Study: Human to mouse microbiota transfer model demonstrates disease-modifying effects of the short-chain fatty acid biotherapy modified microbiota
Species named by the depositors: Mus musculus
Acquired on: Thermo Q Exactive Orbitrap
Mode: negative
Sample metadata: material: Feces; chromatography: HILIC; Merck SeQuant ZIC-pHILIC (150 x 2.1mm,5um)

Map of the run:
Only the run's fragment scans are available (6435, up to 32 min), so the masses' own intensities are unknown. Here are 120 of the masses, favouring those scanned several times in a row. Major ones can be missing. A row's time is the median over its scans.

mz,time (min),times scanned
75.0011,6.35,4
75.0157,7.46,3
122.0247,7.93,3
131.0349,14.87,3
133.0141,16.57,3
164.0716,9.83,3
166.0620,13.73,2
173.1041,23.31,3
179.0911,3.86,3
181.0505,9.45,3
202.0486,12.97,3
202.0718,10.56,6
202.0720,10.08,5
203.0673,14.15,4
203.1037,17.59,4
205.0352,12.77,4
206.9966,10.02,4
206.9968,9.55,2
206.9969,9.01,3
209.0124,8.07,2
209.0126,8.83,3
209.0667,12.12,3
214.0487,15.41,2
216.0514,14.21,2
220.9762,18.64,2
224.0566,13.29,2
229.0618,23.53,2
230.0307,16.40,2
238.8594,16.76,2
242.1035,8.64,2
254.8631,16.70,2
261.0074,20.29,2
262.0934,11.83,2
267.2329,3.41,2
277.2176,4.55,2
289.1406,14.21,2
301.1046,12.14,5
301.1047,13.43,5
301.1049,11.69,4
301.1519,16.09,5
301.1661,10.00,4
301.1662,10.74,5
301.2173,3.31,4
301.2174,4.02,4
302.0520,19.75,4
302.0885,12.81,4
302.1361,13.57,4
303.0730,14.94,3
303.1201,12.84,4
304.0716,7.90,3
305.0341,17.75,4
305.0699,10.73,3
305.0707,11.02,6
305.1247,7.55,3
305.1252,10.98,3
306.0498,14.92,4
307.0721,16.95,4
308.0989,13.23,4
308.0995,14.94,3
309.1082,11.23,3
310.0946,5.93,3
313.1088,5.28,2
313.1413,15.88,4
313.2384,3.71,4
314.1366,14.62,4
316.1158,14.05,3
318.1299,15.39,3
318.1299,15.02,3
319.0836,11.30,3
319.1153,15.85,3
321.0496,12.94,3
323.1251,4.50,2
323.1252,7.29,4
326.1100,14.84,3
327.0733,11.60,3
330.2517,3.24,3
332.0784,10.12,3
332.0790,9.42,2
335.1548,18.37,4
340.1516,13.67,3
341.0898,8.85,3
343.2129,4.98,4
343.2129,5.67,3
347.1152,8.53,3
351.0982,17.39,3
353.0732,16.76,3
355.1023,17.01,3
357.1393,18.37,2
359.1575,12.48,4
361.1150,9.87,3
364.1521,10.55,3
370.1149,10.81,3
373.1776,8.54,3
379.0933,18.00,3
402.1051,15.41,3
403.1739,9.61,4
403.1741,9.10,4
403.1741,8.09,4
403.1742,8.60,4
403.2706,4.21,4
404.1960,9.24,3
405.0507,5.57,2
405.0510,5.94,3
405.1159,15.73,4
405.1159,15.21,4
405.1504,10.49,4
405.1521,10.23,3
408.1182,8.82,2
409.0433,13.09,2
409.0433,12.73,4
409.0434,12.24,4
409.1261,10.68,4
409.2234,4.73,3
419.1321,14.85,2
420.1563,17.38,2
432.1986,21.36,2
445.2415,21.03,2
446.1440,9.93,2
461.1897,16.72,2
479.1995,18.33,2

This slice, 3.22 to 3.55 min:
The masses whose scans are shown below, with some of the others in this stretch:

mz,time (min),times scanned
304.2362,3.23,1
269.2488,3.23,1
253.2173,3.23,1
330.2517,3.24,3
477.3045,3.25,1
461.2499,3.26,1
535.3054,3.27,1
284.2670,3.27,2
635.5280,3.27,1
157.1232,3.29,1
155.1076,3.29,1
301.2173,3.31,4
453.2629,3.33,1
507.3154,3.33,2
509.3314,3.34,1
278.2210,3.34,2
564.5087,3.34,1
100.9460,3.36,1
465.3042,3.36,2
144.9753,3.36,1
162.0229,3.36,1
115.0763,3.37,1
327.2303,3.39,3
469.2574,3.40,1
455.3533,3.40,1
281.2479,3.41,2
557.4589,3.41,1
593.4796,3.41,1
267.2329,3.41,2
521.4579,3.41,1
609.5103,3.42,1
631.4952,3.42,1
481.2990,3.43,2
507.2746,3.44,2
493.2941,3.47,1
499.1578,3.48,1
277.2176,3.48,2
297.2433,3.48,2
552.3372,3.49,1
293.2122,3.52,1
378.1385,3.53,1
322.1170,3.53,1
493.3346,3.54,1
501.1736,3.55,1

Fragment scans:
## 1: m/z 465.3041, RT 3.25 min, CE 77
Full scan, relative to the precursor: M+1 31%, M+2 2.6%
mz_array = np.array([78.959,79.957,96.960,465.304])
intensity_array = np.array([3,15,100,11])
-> Likely cholesterol sulfate, CC(C)CCCC(C)C1CCC2C3CC=C4CC(OS(=O)(=O)O)CCC4(C)C3CCC12C or a close isomer (C27H46O4S, [M-H]-). Estimated probability 0.81.
Annotated peaks:
- 465.304 C27H45O4S- precursor
- 96.960 HO4S-
Candidates for C27H46O4S [M-H]-, with the chance of each:
- cholesterol sulfate, CC(C)CCCC(C)C1CCC2C3CC=C4CC(OS(=O)(=O)O)CCC4(C)C3CCC12C: 0.50
- CC(CCC(C)(C)C)C1CCC2C3CC=C4CC(OS(=O)(=O)O)CCC4(C)C3CCC12C: 0.04
- CCC(C)CCC(C)C1CCC2C3CC=C4CC(OS(=O)(=O)O)CCC4(C)C3CCC12C (in silico): 0.03
- other: 0.43

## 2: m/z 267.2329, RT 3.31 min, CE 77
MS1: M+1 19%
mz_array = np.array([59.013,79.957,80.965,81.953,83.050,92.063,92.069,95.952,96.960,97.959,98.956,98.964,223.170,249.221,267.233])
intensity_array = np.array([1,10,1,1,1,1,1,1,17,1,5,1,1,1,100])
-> Tentative composition C17H31O2-.

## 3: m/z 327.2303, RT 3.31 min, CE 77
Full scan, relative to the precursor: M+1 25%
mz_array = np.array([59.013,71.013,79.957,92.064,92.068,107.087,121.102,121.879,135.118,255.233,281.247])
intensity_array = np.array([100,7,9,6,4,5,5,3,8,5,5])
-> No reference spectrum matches. No confident formula. Fragments with one fitting formula: 135.118 C10H15-, 71.013 C3H3O2-, 59.013 C2H3O2-.

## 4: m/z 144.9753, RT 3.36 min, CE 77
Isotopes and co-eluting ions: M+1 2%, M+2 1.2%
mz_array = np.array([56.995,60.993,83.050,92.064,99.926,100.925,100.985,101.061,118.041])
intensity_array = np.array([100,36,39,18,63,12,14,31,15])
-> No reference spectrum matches. No confident formula. Precursor loses CO2 to 100.985.

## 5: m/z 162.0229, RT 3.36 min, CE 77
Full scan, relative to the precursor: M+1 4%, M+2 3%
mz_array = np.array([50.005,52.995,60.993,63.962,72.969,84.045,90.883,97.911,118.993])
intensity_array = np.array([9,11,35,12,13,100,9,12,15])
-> Tentatively N-acetyl-l-cysteine, CC(=O)NC(CS)C(=O)O (C5H9NO3S, [M-H]-). Estimated probability 0.52. Class: Carboxylic acids and derivatives.
Annotated peaks:
- 84.045 C4H6NO- loss of CH2O2S
- 60.993 CHO3-
Candidates for C5H9NO3S [M-H]-, with the chance of each:
- N-acetyl-l-cysteine, CC(=O)NC(CS)C(=O)O: 0.52
- Tiopronin, CC(S)C(=O)NCC(=O)O: 0.03
- other: 0.45

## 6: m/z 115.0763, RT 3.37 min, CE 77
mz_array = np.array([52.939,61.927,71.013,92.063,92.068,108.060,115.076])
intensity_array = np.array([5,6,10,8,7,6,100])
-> C6H11O2-; most likely C6H12O2 as [M-H]-. No structure assigned. The spectrum may be mixed.

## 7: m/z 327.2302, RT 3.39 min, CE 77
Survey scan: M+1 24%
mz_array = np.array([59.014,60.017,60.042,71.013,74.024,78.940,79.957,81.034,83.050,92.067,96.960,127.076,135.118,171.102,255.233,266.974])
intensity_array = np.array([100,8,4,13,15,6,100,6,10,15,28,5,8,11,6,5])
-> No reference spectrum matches. No confident formula. Fragments with one fitting formula: 135.118 C10H15-, 127.076 C7H11O2-, 83.050 C5H7O-, 81.034 C5H5O-, 74.024 C2H4NO2-, 71.013 C3H3O2-, 59.014 C2H3O2-. Often a marker: 74.024 (glycinate); isomers are possible.

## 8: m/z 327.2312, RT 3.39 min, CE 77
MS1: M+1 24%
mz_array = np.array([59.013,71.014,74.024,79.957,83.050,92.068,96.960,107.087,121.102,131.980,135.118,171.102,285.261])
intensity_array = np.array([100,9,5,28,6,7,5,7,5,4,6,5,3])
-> A weak lead: FA 22:6, C22H32O2, [M-H]-. Estimated probability 0.62.
Annotated peaks:
- 135.118 C10H15-
- 121.102 C9H13-
- 107.087 C8H11-
- 83.050 C5H7O-
- 71.014 C3H3O2-
- 59.013 C2H3O2-

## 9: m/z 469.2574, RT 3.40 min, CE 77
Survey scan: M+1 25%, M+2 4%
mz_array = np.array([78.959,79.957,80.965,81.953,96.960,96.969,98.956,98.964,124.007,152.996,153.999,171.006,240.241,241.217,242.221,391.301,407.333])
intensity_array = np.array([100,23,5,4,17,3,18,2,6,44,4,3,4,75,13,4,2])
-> Lipid: LPG 15:0 (C21H43O9P, [M-H]-).
Annotated peaks:
- 241.217 C15H29O2-
- 152.996 C3H6O5P-
- 78.959 O3P-

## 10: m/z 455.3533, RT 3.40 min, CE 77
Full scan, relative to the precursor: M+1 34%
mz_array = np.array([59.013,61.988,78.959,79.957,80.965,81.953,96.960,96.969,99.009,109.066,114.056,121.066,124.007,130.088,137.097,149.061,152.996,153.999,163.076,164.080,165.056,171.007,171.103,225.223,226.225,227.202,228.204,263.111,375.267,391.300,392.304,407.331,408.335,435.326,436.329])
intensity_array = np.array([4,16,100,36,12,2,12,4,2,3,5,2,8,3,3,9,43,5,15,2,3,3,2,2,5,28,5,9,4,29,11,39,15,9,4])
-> Ion formula C30H47O3-; adduct and structure open. Some main peaks are unassigned, so the spectrum may be mixed.

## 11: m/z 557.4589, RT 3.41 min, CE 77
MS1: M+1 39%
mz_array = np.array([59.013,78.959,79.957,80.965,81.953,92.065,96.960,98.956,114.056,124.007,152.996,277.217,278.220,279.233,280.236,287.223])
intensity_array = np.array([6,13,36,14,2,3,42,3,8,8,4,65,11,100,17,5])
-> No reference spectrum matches. Candidate ion formulas, none certain: C33H65O4S- 0.59. If right, neutral C33H66O4S, [M-H]-. If C33H65O4S-: assigned product ions: 287.223 C16H31O4-, 279.233 C18H31O2-, 277.217 C18H29O2-, 96.960 HO4S-, 80.965 HO3S-, 59.013 C2H3O2-.

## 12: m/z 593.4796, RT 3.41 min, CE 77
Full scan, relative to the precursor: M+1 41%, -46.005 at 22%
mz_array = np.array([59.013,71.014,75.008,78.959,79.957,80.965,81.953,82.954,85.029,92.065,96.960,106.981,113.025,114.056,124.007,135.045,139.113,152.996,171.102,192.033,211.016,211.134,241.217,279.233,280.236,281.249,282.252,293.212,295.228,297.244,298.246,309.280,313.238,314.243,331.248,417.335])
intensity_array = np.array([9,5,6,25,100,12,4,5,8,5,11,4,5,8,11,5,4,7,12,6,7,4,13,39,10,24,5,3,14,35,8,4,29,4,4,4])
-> Tentative composition C36H65O6-. Estimated probability 0.78.
Annotated peaks:
- 417.335 C27H45O3-
- 313.238 C18H33O4-
- 309.280 C20H37O2-
- 297.244 C18H33O3-
- 295.228 C18H31O3-
- 281.249 C18H33O2-
- 279.233 C18H31O2-
- 241.217 C15H29O2-
- 171.102 C9H15O3-
- 135.045 C8H7O2-
- 113.025 C5H5O3-
- 85.029 C4H5O2-
- 75.008 C2H3O3-
- 71.014 C3H3O2-
- 59.013 C2H3O2-

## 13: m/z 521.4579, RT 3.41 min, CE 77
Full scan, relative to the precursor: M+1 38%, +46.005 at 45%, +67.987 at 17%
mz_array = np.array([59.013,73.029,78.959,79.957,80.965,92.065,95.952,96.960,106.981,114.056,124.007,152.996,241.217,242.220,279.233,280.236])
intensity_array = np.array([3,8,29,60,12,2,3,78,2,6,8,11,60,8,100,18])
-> Tentative composition C33H61O4-. Some main peaks are unassigned, so the spectrum may be mixed.

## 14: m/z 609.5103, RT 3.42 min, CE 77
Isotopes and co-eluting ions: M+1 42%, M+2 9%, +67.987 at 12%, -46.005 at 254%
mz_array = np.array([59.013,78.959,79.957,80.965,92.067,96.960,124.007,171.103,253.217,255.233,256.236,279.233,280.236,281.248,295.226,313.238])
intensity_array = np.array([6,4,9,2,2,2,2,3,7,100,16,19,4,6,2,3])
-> Tentative composition C37H69O6-. Estimated probability 0.65.
Annotated peaks:
- 281.248 C18H33O2-
- 279.233 C18H31O2-
- 255.233 C16H31O2-
- 253.217 C16H29O2-
- 59.013 C2H3O2-

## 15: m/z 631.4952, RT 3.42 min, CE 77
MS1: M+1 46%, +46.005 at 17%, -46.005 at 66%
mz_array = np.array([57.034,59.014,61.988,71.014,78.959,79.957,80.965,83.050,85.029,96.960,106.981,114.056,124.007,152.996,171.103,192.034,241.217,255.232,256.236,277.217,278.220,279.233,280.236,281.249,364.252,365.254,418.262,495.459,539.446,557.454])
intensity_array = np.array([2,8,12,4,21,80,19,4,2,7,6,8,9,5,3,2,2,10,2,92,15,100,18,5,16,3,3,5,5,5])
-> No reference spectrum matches. No confident formula. Fragments with one fitting formula: 114.056 C5H8NO2-, 59.014 C2H3O2-.

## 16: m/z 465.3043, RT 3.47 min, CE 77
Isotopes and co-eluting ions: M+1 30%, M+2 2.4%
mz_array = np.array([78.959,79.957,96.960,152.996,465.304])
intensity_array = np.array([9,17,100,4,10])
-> Likely cholesterol sulfate, CC(C)CCCC(C)C1CCC2C3CC=C4CC(OS(=O)(=O)O)CCC4(C)C3CCC12C or a close isomer (C27H46O4S, [M-H]-). Estimated probability 0.81. Class: Steroids and steroid derivatives.
Annotated peaks:
- 465.304 C27H45O4S- precursor
- 96.960 HO4S-
Candidates for C27H46O4S [M-H]-, with the chance of each:
- cholesterol sulfate, CC(C)CCCC(C)C1CCC2C3CC=C4CC(OS(=O)(=O)O)CCC4(C)C3CCC12C: 0.50
- CC(CCC(C)(C)C)C1CCC2C3CC=C4CC(OS(=O)(=O)O)CCC4(C)C3CCC12C: 0.04
- CCC(C)CCC(C)C1CCC2C3CC=C4CC(OS(=O)(=O)O)CCC4(C)C3CCC12C (in silico): 0.03
- other: 0.43

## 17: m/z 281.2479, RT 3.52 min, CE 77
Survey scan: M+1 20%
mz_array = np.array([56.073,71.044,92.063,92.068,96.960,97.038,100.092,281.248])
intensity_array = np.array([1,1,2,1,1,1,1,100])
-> Ion formula C18H33O2-; adduct and structure open. Possibly formed in the source.

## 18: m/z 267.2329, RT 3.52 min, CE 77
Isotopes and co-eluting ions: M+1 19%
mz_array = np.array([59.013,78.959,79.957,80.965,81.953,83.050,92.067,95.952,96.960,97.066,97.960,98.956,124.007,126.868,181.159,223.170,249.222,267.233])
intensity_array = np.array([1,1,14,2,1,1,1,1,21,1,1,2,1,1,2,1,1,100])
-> Tentative composition C17H31O2-.

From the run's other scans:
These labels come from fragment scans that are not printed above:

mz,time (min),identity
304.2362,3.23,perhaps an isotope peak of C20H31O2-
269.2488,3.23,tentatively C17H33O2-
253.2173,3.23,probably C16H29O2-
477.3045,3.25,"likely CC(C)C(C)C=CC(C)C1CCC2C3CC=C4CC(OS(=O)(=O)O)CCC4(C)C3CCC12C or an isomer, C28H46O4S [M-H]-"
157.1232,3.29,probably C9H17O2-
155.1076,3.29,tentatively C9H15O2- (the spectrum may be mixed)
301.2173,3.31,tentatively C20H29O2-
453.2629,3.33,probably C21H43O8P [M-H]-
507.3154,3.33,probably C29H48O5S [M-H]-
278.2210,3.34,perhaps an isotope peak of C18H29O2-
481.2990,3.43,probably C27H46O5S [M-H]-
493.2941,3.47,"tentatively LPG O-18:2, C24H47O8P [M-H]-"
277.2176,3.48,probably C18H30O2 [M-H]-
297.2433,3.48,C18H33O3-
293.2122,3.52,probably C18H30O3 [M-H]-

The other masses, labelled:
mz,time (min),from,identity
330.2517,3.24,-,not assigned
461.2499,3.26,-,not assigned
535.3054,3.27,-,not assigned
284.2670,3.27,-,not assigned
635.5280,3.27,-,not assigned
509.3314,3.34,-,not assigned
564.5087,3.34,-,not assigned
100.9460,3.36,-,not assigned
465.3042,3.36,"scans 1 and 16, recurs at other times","likely cholesterol sulfate or an isomer, C27H46O4S [M-H]- (perhaps background, or a peak's tail)"
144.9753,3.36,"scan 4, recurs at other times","not assigned (perhaps background, or a peak's tail)"
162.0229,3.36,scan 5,"tentatively N-acetyl-l-cysteine, C5H9NO3S [M-H]-"
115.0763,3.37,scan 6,probably C6H12O2 [M-H]- (the spectrum may be mixed)
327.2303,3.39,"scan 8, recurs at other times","tentatively FA 22:6, C22H32O2 [M-H]- (perhaps background, or a peak's tail)"
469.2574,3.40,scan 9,"LPG 15:0, C21H43O9P [M-H]-"
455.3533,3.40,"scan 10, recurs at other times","probably C30H47O3- (the spectrum may be mixed) (perhaps background, or a peak's tail)"
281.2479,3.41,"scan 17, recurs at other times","probably C18H33O2- (perhaps background, or a peak's tail)"
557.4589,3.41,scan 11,not assigned
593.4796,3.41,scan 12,tentatively C36H65O6-
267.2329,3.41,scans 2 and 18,tentatively C17H31O2-
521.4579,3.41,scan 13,tentatively C33H61O4- (the spectrum may be mixed)
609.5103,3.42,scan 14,tentatively C37H69O6-
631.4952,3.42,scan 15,not assigned
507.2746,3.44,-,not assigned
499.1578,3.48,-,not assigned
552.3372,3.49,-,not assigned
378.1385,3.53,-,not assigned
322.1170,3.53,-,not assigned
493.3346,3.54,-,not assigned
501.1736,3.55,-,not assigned